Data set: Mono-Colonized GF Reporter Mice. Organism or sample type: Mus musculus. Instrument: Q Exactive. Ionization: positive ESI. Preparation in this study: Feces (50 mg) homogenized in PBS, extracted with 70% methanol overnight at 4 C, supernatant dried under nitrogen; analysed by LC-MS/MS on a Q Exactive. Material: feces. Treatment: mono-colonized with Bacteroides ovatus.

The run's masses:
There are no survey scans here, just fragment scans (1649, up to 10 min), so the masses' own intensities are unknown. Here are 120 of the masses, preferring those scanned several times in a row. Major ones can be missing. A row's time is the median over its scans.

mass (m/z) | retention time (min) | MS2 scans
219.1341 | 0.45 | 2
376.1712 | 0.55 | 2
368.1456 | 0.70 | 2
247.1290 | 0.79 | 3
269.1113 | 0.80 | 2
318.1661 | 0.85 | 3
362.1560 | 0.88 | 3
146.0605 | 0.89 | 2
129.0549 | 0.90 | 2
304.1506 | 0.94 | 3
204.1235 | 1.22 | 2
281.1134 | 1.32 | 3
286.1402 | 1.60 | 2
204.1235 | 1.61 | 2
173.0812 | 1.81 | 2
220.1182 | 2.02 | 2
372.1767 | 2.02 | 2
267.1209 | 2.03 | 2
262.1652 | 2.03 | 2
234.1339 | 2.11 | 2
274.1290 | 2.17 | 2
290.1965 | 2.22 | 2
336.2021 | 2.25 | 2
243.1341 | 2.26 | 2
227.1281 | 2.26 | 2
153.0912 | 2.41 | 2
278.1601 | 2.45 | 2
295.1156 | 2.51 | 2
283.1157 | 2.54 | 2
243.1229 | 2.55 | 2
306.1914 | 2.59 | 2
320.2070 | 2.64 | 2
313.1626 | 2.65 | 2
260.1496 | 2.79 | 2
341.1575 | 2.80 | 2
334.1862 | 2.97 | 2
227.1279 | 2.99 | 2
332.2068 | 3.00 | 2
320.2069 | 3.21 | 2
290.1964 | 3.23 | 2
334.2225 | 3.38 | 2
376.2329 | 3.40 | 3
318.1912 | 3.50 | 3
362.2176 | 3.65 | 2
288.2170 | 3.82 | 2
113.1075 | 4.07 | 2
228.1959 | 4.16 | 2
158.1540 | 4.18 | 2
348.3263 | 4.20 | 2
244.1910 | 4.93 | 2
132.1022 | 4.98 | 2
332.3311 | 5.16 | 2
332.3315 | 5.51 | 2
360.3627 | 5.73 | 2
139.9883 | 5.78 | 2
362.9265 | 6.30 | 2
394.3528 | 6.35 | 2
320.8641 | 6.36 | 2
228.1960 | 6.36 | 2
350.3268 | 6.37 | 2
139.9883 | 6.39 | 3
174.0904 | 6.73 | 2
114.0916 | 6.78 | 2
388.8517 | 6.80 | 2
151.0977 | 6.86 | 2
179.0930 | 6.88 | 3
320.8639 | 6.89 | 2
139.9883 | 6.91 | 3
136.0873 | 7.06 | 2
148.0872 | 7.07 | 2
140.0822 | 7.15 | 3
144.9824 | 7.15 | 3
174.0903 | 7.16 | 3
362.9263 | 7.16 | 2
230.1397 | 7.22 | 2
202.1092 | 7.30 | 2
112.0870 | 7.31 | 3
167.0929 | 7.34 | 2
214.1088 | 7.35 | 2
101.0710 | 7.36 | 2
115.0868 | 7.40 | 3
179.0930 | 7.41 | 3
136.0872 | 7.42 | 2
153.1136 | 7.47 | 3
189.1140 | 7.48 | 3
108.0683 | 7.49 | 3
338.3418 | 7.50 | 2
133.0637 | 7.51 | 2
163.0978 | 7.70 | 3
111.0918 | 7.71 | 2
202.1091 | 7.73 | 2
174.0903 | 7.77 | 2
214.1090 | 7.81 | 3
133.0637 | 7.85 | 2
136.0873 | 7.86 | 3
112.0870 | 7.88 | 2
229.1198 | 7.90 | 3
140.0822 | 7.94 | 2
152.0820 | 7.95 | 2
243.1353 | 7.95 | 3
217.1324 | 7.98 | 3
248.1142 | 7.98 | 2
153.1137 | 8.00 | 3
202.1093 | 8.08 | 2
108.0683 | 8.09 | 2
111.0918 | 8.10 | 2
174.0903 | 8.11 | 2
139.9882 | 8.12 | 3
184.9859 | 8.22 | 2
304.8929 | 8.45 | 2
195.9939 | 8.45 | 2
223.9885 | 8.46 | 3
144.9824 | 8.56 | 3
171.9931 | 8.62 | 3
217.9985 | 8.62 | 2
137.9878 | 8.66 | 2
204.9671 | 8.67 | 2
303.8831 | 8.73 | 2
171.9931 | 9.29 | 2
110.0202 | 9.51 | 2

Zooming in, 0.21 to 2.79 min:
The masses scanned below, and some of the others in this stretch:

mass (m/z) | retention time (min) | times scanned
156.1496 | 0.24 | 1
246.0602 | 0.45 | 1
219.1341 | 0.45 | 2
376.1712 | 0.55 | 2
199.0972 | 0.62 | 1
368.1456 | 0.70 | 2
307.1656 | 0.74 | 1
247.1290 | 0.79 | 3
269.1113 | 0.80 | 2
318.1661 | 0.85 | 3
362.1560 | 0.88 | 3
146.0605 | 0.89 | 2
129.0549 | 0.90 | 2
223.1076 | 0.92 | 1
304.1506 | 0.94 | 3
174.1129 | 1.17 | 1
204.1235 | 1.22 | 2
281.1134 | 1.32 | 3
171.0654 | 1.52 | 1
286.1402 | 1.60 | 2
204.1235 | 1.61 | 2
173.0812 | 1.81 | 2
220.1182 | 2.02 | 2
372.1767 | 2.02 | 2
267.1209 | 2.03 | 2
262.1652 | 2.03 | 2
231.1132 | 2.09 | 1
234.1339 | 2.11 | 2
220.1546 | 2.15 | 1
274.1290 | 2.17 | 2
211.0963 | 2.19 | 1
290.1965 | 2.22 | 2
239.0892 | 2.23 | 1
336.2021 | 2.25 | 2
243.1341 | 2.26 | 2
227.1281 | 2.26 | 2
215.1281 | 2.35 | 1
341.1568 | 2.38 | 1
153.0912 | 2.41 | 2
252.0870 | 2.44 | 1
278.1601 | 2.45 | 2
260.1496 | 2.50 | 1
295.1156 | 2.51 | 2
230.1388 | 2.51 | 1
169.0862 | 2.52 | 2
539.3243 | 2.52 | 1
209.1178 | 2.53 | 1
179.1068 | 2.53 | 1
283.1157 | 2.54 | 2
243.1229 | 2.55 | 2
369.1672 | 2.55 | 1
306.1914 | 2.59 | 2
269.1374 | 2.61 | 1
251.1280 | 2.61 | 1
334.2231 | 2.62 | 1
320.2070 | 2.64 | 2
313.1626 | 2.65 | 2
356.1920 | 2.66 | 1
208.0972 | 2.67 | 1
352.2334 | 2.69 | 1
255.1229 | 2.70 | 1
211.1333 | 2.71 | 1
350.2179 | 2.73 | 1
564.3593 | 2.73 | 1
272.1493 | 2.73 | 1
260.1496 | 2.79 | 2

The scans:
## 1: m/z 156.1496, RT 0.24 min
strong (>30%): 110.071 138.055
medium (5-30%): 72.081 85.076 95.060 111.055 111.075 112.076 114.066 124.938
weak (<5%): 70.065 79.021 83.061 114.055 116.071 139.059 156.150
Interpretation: Tentative composition C8H18N3+. This spectrum alone may not be enough to confirm it. Much of the strong signal is not assigned to this ion.

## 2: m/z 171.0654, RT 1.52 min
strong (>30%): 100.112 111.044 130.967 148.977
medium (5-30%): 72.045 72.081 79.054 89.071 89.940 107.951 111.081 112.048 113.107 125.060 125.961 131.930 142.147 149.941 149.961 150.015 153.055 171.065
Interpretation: Ion C8H11O4+, likely [M+H]+ of C8H10O4; structure open. Much of the strong signal is not assigned to this ion.

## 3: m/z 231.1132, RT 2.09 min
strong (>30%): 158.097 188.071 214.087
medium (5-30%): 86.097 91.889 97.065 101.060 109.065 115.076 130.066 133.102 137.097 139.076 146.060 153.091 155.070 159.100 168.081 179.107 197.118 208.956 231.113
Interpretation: [M+H]+ of C13H14N2O2, probably Tetrahydroharman-3-carboxylic acid, CC1NC(C(=O)O)Cc2c1[nH]c1ccccc21. Estimated probability 0.76.
Ranked candidates for C13H14N2O2 [M+H]+: Tetrahydroharman-3-carboxylic acid, CC1NC(C(=O)O)Cc2c1[nH]c1ccccc21 (0.76); CC1c2c([nH]c3ccccc23)CNC1C(=O)O (0.06); CC1NC(=O)C(O)Cc2c1[nH]c1ccccc21 (0.05); other (0.13)
Fragment ions: 97.065 C6H9O+; 101.060 C5H9O2+; 109.065 C7H9O+; 115.076 C6H11O2+; 130.066 C9H8N+ indolylmethyl (quinolinium); 133.102 C10H13+ (C3H2N2O2 lost); 137.097 C9H13O+ (C4H2N2O lost); 139.076 C8H11O2+ (C5H4N2 lost); 146.060 C9H8NO+ (C4H7NO lost); 153.091 C9H13O2+ (C4H2N2 lost); 158.097 C11H12N+ (C2H3NO2 lost); 168.081 C12H10N+ (CH5NO2 lost); 188.071 C11H10NO2+ (C2H5N lost); 214.087 C13H12NO2+ (NH3 lost); 231.113 C13H15N2O2+ precursor

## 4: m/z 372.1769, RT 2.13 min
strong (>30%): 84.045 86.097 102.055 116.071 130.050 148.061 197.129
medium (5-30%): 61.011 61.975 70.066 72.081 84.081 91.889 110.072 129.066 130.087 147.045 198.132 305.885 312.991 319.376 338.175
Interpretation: Ion C16H26N3O7+, likely [M+H]+ of C16H25N3O7; structure open. Estimated probability 0.89.
Ranked candidates: CC(C)CC(NC(=O)C1CCC(=O)N1)C(=O)NC(CCC(=O)O)C(=O)O as [M+H]+ (in silico) (0.15); Glu-Leu-Glu, CC(C)CC(NC(=O)C(N)CCC(=O)O)C(=O)NC(CCC(=O)O)C(=O)O as [M+H-H2O]+ (0.10); other (0.75)
Fragment ions: 70.066 C4H8N+; 72.081 C4H10N+; 84.045 C4H6NO+; 84.081 C5H10N+; 86.097 C5H12N+; 102.055 C4H8NO2+; 110.072 C5H8N3+; 116.071 C5H10NO2+; 129.066 C5H9N2O2+; 130.050 C5H8NO3+; 130.087 C6H12NO2+; 147.045 C9H7O2+; 148.061 C5H10NO4+; 197.129 C10H17N2O2+

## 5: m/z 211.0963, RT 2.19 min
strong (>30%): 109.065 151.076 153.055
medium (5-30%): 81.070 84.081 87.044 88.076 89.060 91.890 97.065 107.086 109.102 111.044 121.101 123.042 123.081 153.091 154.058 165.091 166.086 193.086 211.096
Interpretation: Neutral losses: CH2O2 to 165.091, C2H4O2 to 151.076. Fragments with one fitting formula: 153.055 C8H9O3+, 123.081 C8H11O+, 121.101 C9H13+, 111.044 C6H7O2+, 109.102 C8H13+, 109.065 C7H9O+, 107.086 C8H11+, 97.065 C6H9O+, 89.060 C4H9O2+, 88.076 C4H10NO+, 87.044 C4H7O2+, 81.070 C6H9+. No formula scored well. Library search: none.

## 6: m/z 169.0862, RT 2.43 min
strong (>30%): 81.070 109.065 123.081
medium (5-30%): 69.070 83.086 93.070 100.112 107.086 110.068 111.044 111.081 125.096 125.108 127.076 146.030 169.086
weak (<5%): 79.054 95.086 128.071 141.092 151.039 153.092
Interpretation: The ion is C9H13O3+. Estimated probability 1.00.
Fragment ions: 69.070 C5H9+; 79.054 C6H7+ (C3H6O3 lost); 81.070 C6H9+ (C3H4O3 lost); 83.086 C6H11+ (C3H2O3 lost); 93.070 C7H9+ (C2H4O3 lost); 95.086 C7H11+ (C2H2O3 lost); 107.086 C8H11+ (CH2O3 lost); 109.065 C7H9O+ (C2H4O2 lost); 111.044 C6H7O2+ (C3H6O lost); 111.081 C7H11O+ (C2H2O2 lost); 123.081 C8H11O+ (CH2O2 lost); 125.096 C8H13O+ (CO2 lost); 127.076 C7H11O2+ (C2H2O lost); 169.086 C9H13O3+ precursor

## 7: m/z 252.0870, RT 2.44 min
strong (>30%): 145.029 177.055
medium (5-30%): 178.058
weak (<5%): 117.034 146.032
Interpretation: The ion is C12H14NO5+. Estimated probability 0.99.
Fragment ions: 145.029 C9H5O2+; 177.055 C10H9O3+ (C2H5NO2 lost)

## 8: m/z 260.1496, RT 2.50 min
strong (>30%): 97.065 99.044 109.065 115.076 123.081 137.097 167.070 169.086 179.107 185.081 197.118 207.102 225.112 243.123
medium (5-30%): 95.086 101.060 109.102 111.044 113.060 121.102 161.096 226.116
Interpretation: The ion is C12H22NO5+. Estimated probability 1.00.
Fragment ions: 95.086 C7H11+; 97.065 C6H9O+; 99.044 C5H7O2+; 101.060 C5H9O2+; 109.065 C7H9O+; 109.102 C8H13+; 111.044 C6H7O2+; 113.060 C6H9O2+; 115.076 C6H11O2+; 121.102 C9H13+; 123.081 C8H11O+; 137.097 C9H13O+; 161.096 C11H13O+; 167.070 C9H11O3+; 169.086 C9H13O3+ (C3H9NO2 lost); 179.107 C11H15O2+; 185.081 C9H13O4+ (C3H9NO lost); 197.118 C11H17O3+ (CH5NO2 lost); 207.102 C12H15O3+ (2 H2O + NH3 lost); 225.112 C12H17O4+ (H2O + NH3 lost); 243.123 C12H19O5+ (NH3 lost)

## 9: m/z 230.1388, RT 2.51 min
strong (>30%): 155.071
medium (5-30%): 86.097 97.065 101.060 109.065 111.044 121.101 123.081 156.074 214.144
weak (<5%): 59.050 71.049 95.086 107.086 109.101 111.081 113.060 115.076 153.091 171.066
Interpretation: The ion is C11H20NO4+. Estimated probability 1.00.
Fragment ions: 97.065 C6H9O+; 101.060 C5H9O2+; 109.065 C7H9O+; 109.101 C8H13+; 111.044 C6H7O2+; 121.101 C9H13+; 123.081 C8H11O+; 155.071 C8H11O3+ (C3H9NO lost)

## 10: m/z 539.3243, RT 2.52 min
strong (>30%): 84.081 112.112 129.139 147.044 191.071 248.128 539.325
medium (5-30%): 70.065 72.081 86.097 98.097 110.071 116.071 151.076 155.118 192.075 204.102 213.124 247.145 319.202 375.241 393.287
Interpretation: Ion C30H43N4O5+, likely [M+H]+ of C30H42N4O5; structure open. Estimated probability 0.92.
Fragment ions: 70.065 C4H8N+; 72.081 C4H10N+; 84.081 C5H10N+; 86.097 C5H12N+; 98.097 C6H12N+; 110.071 C5H8N3+; 112.112 C7H14N+; 116.071 C5H10NO2+; 129.139 C7H17N2+; 147.044 C9H7O2+; 151.076 C9H11O2+; 155.118 C8H15N2O+; 191.071 C11H11O3+; 204.102 C12H14NO2+; 213.124 C10H17N2O3+; 247.145 C14H19N2O2+; 248.128 C14H18NO3+; 319.202 C18H27N2O3+; 393.287 C21H37N4O3+; 539.325 C30H43N4O5+ precursor

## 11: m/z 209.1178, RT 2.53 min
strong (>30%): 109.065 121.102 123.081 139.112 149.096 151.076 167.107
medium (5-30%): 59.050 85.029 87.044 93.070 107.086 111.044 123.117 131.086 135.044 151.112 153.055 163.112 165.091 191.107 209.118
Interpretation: The ion is C12H17O3+. Estimated probability 1.00.
Fragment ions: 59.050 C3H7O+; 85.029 C4H5O2+; 87.044 C4H7O2+; 93.070 C7H9+; 107.086 C8H11+; 109.065 C7H9O+; 111.044 C6H7O2+ (C6H10O lost); 121.102 C9H13+ (C3H4O3 lost); 123.081 C8H11O+ (C4H6O2 lost); 123.117 C9H15+ (C3H2O3 lost); 131.086 C10H11+ (C2H6O3 lost); 135.044 C8H7O2+ (C4H10O lost); 139.112 C9H15O+ (C3H2O2 lost); 149.096 C10H13O+ (C2H4O2 lost); 151.076 C9H11O2+ (C3H6O lost); 151.112 C10H15O+ (C2H2O2 lost); 153.055 C8H9O3+ (C4H8 lost); 163.112 C11H15O+ (CH2O2 lost); 165.091 C10H13O2+ (C2H4O lost); 167.107 C10H15O2+ (C2H2O lost); 191.107 C12H15O2+ (H2O lost); 209.118 C12H17O3+ precursor

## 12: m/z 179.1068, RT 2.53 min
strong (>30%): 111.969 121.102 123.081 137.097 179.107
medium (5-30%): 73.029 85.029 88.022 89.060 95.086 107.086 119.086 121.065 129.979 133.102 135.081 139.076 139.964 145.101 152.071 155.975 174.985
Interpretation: The ion is C11H15O2+. Estimated probability 1.00.
Fragment ions: 73.029 C3H5O2+; 85.029 C4H5O2+ (C7H10 lost); 95.086 C7H11+ (C4H4O2 lost); 107.086 C8H11+ (C3H4O2 lost); 119.086 C9H11+ (C2H4O2 lost); 121.065 C8H9O+ (C3H6O lost); 121.102 C9H13+ (C2H2O2 lost); 123.081 C8H11O+ (C3H4O lost); 133.102 C10H13+ (CH2O2 lost); 135.081 C9H11O+ (C2H4O lost); 137.097 C9H13O+ (C2H2O lost); 139.076 C8H11O2+ (C3H4 lost); 179.107 C11H15O2+ precursor

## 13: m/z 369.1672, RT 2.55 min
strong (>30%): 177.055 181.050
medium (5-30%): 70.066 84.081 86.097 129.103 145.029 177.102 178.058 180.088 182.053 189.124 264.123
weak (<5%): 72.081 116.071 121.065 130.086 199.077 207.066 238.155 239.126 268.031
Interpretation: Ion C17H25N2O7+, likely [M+H]+ of C17H24N2O7; structure open. Estimated probability 0.94.
Ranked candidates for C17H24N2O7 [M+H]+: COc1cc(C(=O)NCCCCC(NC(C)=O)C(=O)O)cc(OC)c1O (in silico) (0.21); other (0.79)
Fragment ions: 70.066 C4H8N+; 84.081 C5H10N+; 86.097 C5H12N+; 116.071 C5H10NO2+; 121.065 C8H9O+; 129.103 C6H13N2O+; 145.029 C9H5O2+; 177.055 C10H9O3+; 177.102 C10H13N2O+; 181.050 C9H9O4+; 189.124 C8H17N2O3+; 207.066 C11H11O4+; 264.123 C14H18NO4+

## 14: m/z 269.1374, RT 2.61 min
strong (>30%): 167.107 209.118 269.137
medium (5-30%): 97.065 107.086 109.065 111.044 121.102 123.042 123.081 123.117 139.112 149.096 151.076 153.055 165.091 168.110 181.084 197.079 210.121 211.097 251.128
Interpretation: Tentative composition C14H21O5+. Another ion of the same compound would help confirm this. Estimated probability 0.69.
Fragment ions: 97.065 C6H9O+; 107.086 C8H11+; 109.065 C7H9O+; 111.044 C6H7O2+; 121.102 C9H13+; 123.081 C8H11O+; 123.117 C9H15+; 139.112 C9H15O+; 149.096 C10H13O+; 151.076 C9H11O2+; 153.055 C8H9O3+; 165.091 C10H13O2+; 167.107 C10H15O2+; 209.118 C12H17O3+ (C2H4O2 lost); 211.097 C11H15O4+ (C3H6O lost); 251.128 C14H19O4+ (H2O lost); 269.137 C14H21O5+ precursor

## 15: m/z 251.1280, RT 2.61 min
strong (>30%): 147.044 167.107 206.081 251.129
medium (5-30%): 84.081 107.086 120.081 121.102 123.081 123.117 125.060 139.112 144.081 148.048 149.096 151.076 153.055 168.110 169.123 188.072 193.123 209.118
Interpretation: Neutral losses: C2H2O to 209.118. Fragments with one fitting formula: 153.055 C8H9O3+, 149.096 C10H13O+, 144.081 C10H10N+, 139.112 C9H15O+, 125.060 C7H9O2+, 123.117 C9H15+, 123.081 C8H11O+, 121.102 C9H13+, 120.081 C8H10N+, 107.086 C8H11+, 84.081 C5H10N+. No formula scored well. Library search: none.

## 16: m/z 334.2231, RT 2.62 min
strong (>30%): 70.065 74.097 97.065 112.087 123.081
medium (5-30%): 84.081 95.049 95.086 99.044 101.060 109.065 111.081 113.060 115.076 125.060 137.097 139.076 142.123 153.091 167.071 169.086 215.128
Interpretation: Tentative composition C16H32NO6+. Estimated probability 0.80.
Fragment ions: 95.049 C6H7O+; 95.086 C7H11+; 97.065 C6H9O+; 99.044 C5H7O2+; 101.060 C5H9O2+; 109.065 C7H9O+; 111.081 C7H11O+; 113.060 C6H9O2+; 115.076 C6H11O2+; 123.081 C8H11O+; 125.060 C7H9O2+; 137.097 C9H13O+; 139.076 C8H11O2+; 153.091 C9H13O2+; 167.071 C9H11O3+; 169.086 C9H13O3+; 215.128 C11H19O4+

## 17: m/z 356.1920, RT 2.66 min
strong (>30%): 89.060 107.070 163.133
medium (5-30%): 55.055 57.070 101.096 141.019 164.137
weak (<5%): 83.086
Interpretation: Ion C14H30NO9+, likely [M+NH4]+ of C14H26O9; structure open. Estimated probability 1.00. Class: Organooxygen compounds.
Ranked candidates for C14H26O9 [M+NH4]+: CCCCOCCOCCOC1OC(C(=O)O)C(O)C(O)C1O (in silico) (0.22); other (0.78)
Fragment ions: 55.055 C4H7+; 57.070 C4H9+; 89.060 C4H9O2+; 101.096 C6H13O+; 107.070 C4H11O3+; 141.019 C6H5O4+; 163.133 C8H19O3+

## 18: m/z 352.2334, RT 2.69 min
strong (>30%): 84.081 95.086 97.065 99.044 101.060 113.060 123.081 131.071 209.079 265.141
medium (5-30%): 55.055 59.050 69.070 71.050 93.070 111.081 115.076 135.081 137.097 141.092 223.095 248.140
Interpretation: The ion is C16H34NO7+. Estimated probability 0.96.
Fragment ions: 55.055 C4H7+; 59.050 C3H7O+; 69.070 C5H9+; 71.050 C4H7O+; 93.070 C7H9+; 95.086 C7H11+; 97.065 C6H9O+; 99.044 C5H7O2+; 101.060 C5H9O2+; 111.081 C7H11O+; 113.060 C6H9O2+; 115.076 C6H11O2+; 123.081 C8H11O+; 131.071 C6H11O3+; 135.081 C9H11O+; 137.097 C9H13O+; 141.092 C8H13O2+; 248.140 C15H20O3+•

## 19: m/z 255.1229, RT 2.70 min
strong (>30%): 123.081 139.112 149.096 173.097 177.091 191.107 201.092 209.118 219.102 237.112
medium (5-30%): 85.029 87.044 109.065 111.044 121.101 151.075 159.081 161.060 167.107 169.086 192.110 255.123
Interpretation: The ion is C13H19O5+. Estimated probability 1.00.
Fragment ions: 85.029 C4H5O2+; 87.044 C4H7O2+; 109.065 C7H9O+; 111.044 C6H7O2+; 121.101 C9H13+; 123.081 C8H11O+; 139.112 C9H15O+; 149.096 C10H13O+; 151.075 C9H11O2+; 159.081 C11H11O+; 161.060 C10H9O2+; 167.107 C10H15O2+ (C3H4O3 lost); 169.086 C9H13O3+ (C4H6O2 lost); 173.097 C12H13O+; 177.091 C11H13O2+ (C2H6O3 lost); 191.107 C12H15O2+ (CH2O2 + H2O lost); 201.092 C13H13O2+ (3 H2O lost); 209.118 C12H17O3+ (CH2O2 lost); 219.102 C13H15O3+ (2 H2O lost); 237.112 C13H17O4+ (H2O lost); 255.123 C13H19O5+ precursor

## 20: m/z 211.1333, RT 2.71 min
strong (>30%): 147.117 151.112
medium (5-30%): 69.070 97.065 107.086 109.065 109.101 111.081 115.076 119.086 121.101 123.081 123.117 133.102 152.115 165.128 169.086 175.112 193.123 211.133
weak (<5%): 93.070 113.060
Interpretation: The ion is C12H19O3+. Estimated probability 1.00.
Fragment ions: 69.070 C5H9+; 93.070 C7H9+; 97.065 C6H9O+; 107.086 C8H11+; 109.065 C7H9O+; 109.101 C8H13+; 111.081 C7H11O+; 113.060 C6H9O2+ (C6H10O lost); 115.076 C6H11O2+ (C6H8O lost); 119.086 C9H11+ (C3H8O3 lost); 121.101 C9H13+ (C3H6O3 lost); 123.081 C8H11O+ (C4H8O2 lost); 123.117 C9H15+ (C3H4O3 lost); 133.102 C10H13+ (C2H6O3 lost); 147.117 C11H15+ (CH2O2 + H2O lost); 151.112 C10H15O+ (C2H4O2 lost); 165.128 C11H17O+ (CH2O2 lost); 169.086 C9H13O3+ (C3H6 lost); 175.112 C12H15O+ (2 H2O lost); 193.123 C12H17O2+ (H2O lost); 211.133 C12H19O3+ precursor

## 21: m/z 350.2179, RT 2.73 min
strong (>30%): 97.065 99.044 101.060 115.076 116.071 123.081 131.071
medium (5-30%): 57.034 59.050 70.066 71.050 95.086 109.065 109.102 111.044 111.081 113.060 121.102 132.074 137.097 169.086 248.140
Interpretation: The ion is C16H32NO7+. Estimated probability 1.00.
Fragment ions: 57.034 C3H5O+; 59.050 C3H7O+; 71.050 C4H7O+; 95.086 C7H11+; 97.065 C6H9O+; 99.044 C5H7O2+; 101.060 C5H9O2+; 109.065 C7H9O+; 109.102 C8H13+; 111.044 C6H7O2+; 111.081 C7H11O+; 113.060 C6H9O2+; 115.076 C6H11O2+; 121.102 C9H13+; 123.081 C8H11O+; 131.071 C6H11O3+; 137.097 C9H13O+; 169.086 C9H13O3+; 248.140 C15H20O3+•

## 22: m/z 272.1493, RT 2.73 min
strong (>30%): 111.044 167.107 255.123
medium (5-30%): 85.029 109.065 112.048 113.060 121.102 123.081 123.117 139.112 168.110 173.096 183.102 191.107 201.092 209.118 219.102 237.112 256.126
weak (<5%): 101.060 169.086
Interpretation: Ion C13H22NO5+, likely [M+NH4]+ of C13H18O5; structure open. Estimated probability 0.99.
Fragment ions: 85.029 C4H5O2+; 101.060 C5H9O2+; 109.065 C7H9O+; 111.044 C6H7O2+; 113.060 C6H9O2+; 121.102 C9H13+; 123.081 C8H11O+; 123.117 C9H15+; 139.112 C9H15O+; 167.107 C10H15O2+; 169.086 C9H13O3+; 173.096 C12H13O+; 183.102 C10H15O3+ (C3H7NO2 lost); 191.107 C12H15O2+; 201.092 C13H13O2+; 209.118 C12H17O3+ (CH5NO2 lost); 219.102 C13H15O3+ (2 H2O + NH3 lost); 237.112 C13H17O4+ (H2O + NH3 lost); 255.123 C13H19O5+ (NH3 lost)

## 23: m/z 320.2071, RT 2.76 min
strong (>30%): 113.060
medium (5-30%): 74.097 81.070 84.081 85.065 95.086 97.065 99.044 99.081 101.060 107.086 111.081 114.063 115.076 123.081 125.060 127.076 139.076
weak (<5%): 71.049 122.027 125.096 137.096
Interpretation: Ion C15H30NO6+, likely [M+NH4]+ of C15H26O6; structure open. Estimated probability 0.95.
Ranked candidates for C15H26O6 [M+NH4]+: CC1(C)OCC(C2OC(C)(C)OC2C2COC(C)(C)O2)O1 (0.21); other (0.79)
Fragment ions: 71.049 C4H7O+; 81.070 C6H9+; 85.065 C5H9O+; 95.086 C7H11+; 97.065 C6H9O+; 99.044 C5H7O2+; 99.081 C6H11O+; 101.060 C5H9O2+; 107.086 C8H11+; 111.081 C7H11O+; 113.060 C6H9O2+; 115.076 C6H11O2+; 123.081 C8H11O+; 125.060 C7H9O2+; 125.096 C8H13O+; 127.076 C7H11O2+; 137.096 C9H13O+; 139.076 C8H11O2+

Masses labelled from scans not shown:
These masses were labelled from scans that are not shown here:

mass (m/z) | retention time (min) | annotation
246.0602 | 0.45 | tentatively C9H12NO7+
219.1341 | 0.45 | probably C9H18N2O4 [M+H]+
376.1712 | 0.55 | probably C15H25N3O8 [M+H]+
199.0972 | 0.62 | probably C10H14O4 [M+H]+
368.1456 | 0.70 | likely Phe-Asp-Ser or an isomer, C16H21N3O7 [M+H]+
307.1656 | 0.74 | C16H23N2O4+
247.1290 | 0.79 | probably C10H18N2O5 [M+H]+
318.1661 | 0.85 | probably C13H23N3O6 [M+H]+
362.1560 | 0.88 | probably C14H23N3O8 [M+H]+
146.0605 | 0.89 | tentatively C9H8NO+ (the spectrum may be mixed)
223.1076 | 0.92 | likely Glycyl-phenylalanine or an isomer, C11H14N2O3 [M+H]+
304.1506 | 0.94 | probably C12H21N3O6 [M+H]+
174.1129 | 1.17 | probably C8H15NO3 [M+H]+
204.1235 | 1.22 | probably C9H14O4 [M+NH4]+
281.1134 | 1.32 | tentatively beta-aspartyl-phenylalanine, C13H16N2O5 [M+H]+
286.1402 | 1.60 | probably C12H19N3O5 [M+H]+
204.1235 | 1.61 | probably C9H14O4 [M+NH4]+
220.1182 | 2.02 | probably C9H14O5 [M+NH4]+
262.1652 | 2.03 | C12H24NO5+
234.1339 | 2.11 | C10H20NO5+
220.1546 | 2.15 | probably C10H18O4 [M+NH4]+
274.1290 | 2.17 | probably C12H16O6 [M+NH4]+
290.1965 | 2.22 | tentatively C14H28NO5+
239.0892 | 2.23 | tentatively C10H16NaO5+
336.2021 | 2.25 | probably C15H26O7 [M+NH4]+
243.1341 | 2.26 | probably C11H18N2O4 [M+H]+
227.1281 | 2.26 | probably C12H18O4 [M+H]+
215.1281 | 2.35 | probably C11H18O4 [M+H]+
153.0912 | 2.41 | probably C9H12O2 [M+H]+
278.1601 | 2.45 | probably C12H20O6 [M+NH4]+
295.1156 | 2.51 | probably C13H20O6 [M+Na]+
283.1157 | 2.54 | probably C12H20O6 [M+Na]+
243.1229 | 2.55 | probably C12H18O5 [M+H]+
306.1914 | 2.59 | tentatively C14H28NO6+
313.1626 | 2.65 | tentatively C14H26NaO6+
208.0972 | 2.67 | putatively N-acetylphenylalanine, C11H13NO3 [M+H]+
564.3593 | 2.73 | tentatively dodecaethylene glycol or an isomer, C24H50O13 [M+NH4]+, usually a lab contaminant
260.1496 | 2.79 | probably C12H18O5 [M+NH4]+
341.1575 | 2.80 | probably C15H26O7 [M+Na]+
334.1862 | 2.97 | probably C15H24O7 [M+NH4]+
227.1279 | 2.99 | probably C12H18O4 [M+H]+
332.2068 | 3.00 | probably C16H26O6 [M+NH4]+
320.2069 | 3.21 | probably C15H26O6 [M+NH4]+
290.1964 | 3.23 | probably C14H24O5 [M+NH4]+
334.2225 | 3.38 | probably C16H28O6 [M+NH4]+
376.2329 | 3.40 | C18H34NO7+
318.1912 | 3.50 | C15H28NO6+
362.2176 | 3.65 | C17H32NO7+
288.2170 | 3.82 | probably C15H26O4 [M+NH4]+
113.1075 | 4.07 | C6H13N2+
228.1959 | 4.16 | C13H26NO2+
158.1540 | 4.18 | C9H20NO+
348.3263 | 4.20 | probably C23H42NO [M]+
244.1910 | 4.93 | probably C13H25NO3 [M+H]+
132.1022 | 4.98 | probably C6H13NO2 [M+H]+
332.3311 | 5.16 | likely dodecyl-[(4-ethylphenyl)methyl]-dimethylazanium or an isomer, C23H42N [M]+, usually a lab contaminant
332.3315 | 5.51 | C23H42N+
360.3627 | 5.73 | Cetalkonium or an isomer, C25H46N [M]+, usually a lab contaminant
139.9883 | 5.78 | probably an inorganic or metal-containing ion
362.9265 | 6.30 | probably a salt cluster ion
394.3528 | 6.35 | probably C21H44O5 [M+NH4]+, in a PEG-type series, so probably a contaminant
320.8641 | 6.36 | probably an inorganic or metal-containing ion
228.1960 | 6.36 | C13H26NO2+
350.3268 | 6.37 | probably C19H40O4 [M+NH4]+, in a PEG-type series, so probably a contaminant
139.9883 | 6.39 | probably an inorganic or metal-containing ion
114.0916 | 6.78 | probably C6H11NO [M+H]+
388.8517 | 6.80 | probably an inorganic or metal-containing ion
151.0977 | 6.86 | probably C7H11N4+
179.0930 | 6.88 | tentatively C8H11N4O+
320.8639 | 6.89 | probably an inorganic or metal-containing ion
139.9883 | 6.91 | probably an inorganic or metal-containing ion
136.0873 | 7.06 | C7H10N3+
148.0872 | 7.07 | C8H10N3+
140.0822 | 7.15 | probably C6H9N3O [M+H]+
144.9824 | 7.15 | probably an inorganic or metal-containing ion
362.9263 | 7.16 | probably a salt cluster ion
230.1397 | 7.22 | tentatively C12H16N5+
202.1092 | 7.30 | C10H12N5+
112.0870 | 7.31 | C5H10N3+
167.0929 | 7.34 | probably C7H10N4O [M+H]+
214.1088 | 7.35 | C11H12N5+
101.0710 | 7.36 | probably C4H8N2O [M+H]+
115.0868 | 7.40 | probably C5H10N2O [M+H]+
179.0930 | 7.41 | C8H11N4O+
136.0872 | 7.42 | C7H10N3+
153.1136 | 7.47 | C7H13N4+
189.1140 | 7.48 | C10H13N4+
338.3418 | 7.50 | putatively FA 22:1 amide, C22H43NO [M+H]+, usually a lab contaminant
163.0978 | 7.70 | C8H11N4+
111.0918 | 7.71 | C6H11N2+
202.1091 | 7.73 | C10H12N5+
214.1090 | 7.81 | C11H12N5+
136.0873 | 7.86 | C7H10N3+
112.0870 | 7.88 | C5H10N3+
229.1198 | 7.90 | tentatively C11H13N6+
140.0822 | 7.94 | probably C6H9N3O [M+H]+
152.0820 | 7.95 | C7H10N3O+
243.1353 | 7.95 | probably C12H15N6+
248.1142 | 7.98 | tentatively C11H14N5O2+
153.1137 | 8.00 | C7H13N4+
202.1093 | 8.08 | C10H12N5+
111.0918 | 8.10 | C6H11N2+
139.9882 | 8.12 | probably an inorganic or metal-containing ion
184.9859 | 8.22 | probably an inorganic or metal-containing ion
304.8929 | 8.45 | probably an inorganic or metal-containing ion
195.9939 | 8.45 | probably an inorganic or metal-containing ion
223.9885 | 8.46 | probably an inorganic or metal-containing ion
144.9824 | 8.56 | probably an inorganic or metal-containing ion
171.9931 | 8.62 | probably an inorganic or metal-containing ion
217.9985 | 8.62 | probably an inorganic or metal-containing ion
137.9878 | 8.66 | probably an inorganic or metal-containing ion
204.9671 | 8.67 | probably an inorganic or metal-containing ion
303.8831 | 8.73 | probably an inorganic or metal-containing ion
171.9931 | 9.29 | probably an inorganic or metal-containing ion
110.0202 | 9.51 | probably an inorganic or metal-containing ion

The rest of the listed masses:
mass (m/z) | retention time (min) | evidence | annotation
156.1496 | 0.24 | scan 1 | tentatively C8H18N3+ (the spectrum may be mixed)
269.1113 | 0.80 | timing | probably [M+Na]+ of the molecule that gives 247.1290 (C10H18N2O5)
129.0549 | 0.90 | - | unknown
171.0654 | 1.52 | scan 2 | probably C8H10O4 [M+H]+ (the spectrum may be mixed)
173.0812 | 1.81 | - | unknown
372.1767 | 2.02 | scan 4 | probably C16H25N3O7 [M+H]+
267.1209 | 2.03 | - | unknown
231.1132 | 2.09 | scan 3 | likely Tetrahydroharman-3-carboxylic acid, C13H14N2O2 [M+H]+
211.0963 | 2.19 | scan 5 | unknown
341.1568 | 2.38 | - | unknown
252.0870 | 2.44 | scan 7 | C12H14NO5+
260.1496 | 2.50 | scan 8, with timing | probably [M+NH4]+ of the molecule that gives 243.1229 (C12H18O5)
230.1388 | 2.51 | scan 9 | C11H20NO4+
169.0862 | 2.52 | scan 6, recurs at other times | C9H13O3+ (perhaps background, or a peak's tail)
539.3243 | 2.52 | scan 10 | probably C30H42N4O5 [M+H]+
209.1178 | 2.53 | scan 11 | C12H17O3+
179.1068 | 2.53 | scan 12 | C11H15O2+
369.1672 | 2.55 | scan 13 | probably C17H24N2O7 [M+H]+
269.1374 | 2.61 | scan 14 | tentatively C14H21O5+
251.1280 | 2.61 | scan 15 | unknown
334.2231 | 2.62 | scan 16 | tentatively C16H32NO6+
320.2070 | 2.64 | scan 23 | probably C15H26O6 [M+NH4]+
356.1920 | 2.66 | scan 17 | probably C14H26O9 [M+NH4]+
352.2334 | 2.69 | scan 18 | C16H34NO7+
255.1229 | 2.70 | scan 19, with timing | probably [M+H]+ of the molecule that gives 272.1493 (C13H18O5)
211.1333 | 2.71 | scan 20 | C12H19O3+
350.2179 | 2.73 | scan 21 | C16H32NO7+
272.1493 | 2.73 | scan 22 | probably C13H18O5 [M+NH4]+
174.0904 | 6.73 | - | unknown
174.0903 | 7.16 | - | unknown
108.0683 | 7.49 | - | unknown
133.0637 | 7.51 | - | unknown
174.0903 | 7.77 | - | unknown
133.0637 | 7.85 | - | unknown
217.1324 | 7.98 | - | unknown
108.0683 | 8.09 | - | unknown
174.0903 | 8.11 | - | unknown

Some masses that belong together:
- At 0.79 min, 2 masses probably come from one molecule, C10H18N2O5: 247.1290 [M+H]+ and 269.1113 [M+Na]+.
- At 2.55 min, 2 masses probably come from one molecule, C12H18O5: 243.1229 [M+H]+ and 260.1496 [M+NH4]+.
- At 2.73 min, 2 masses probably come from one molecule, C13H18O5: 272.1493 [M+NH4]+ and 255.1229 [M+H]+.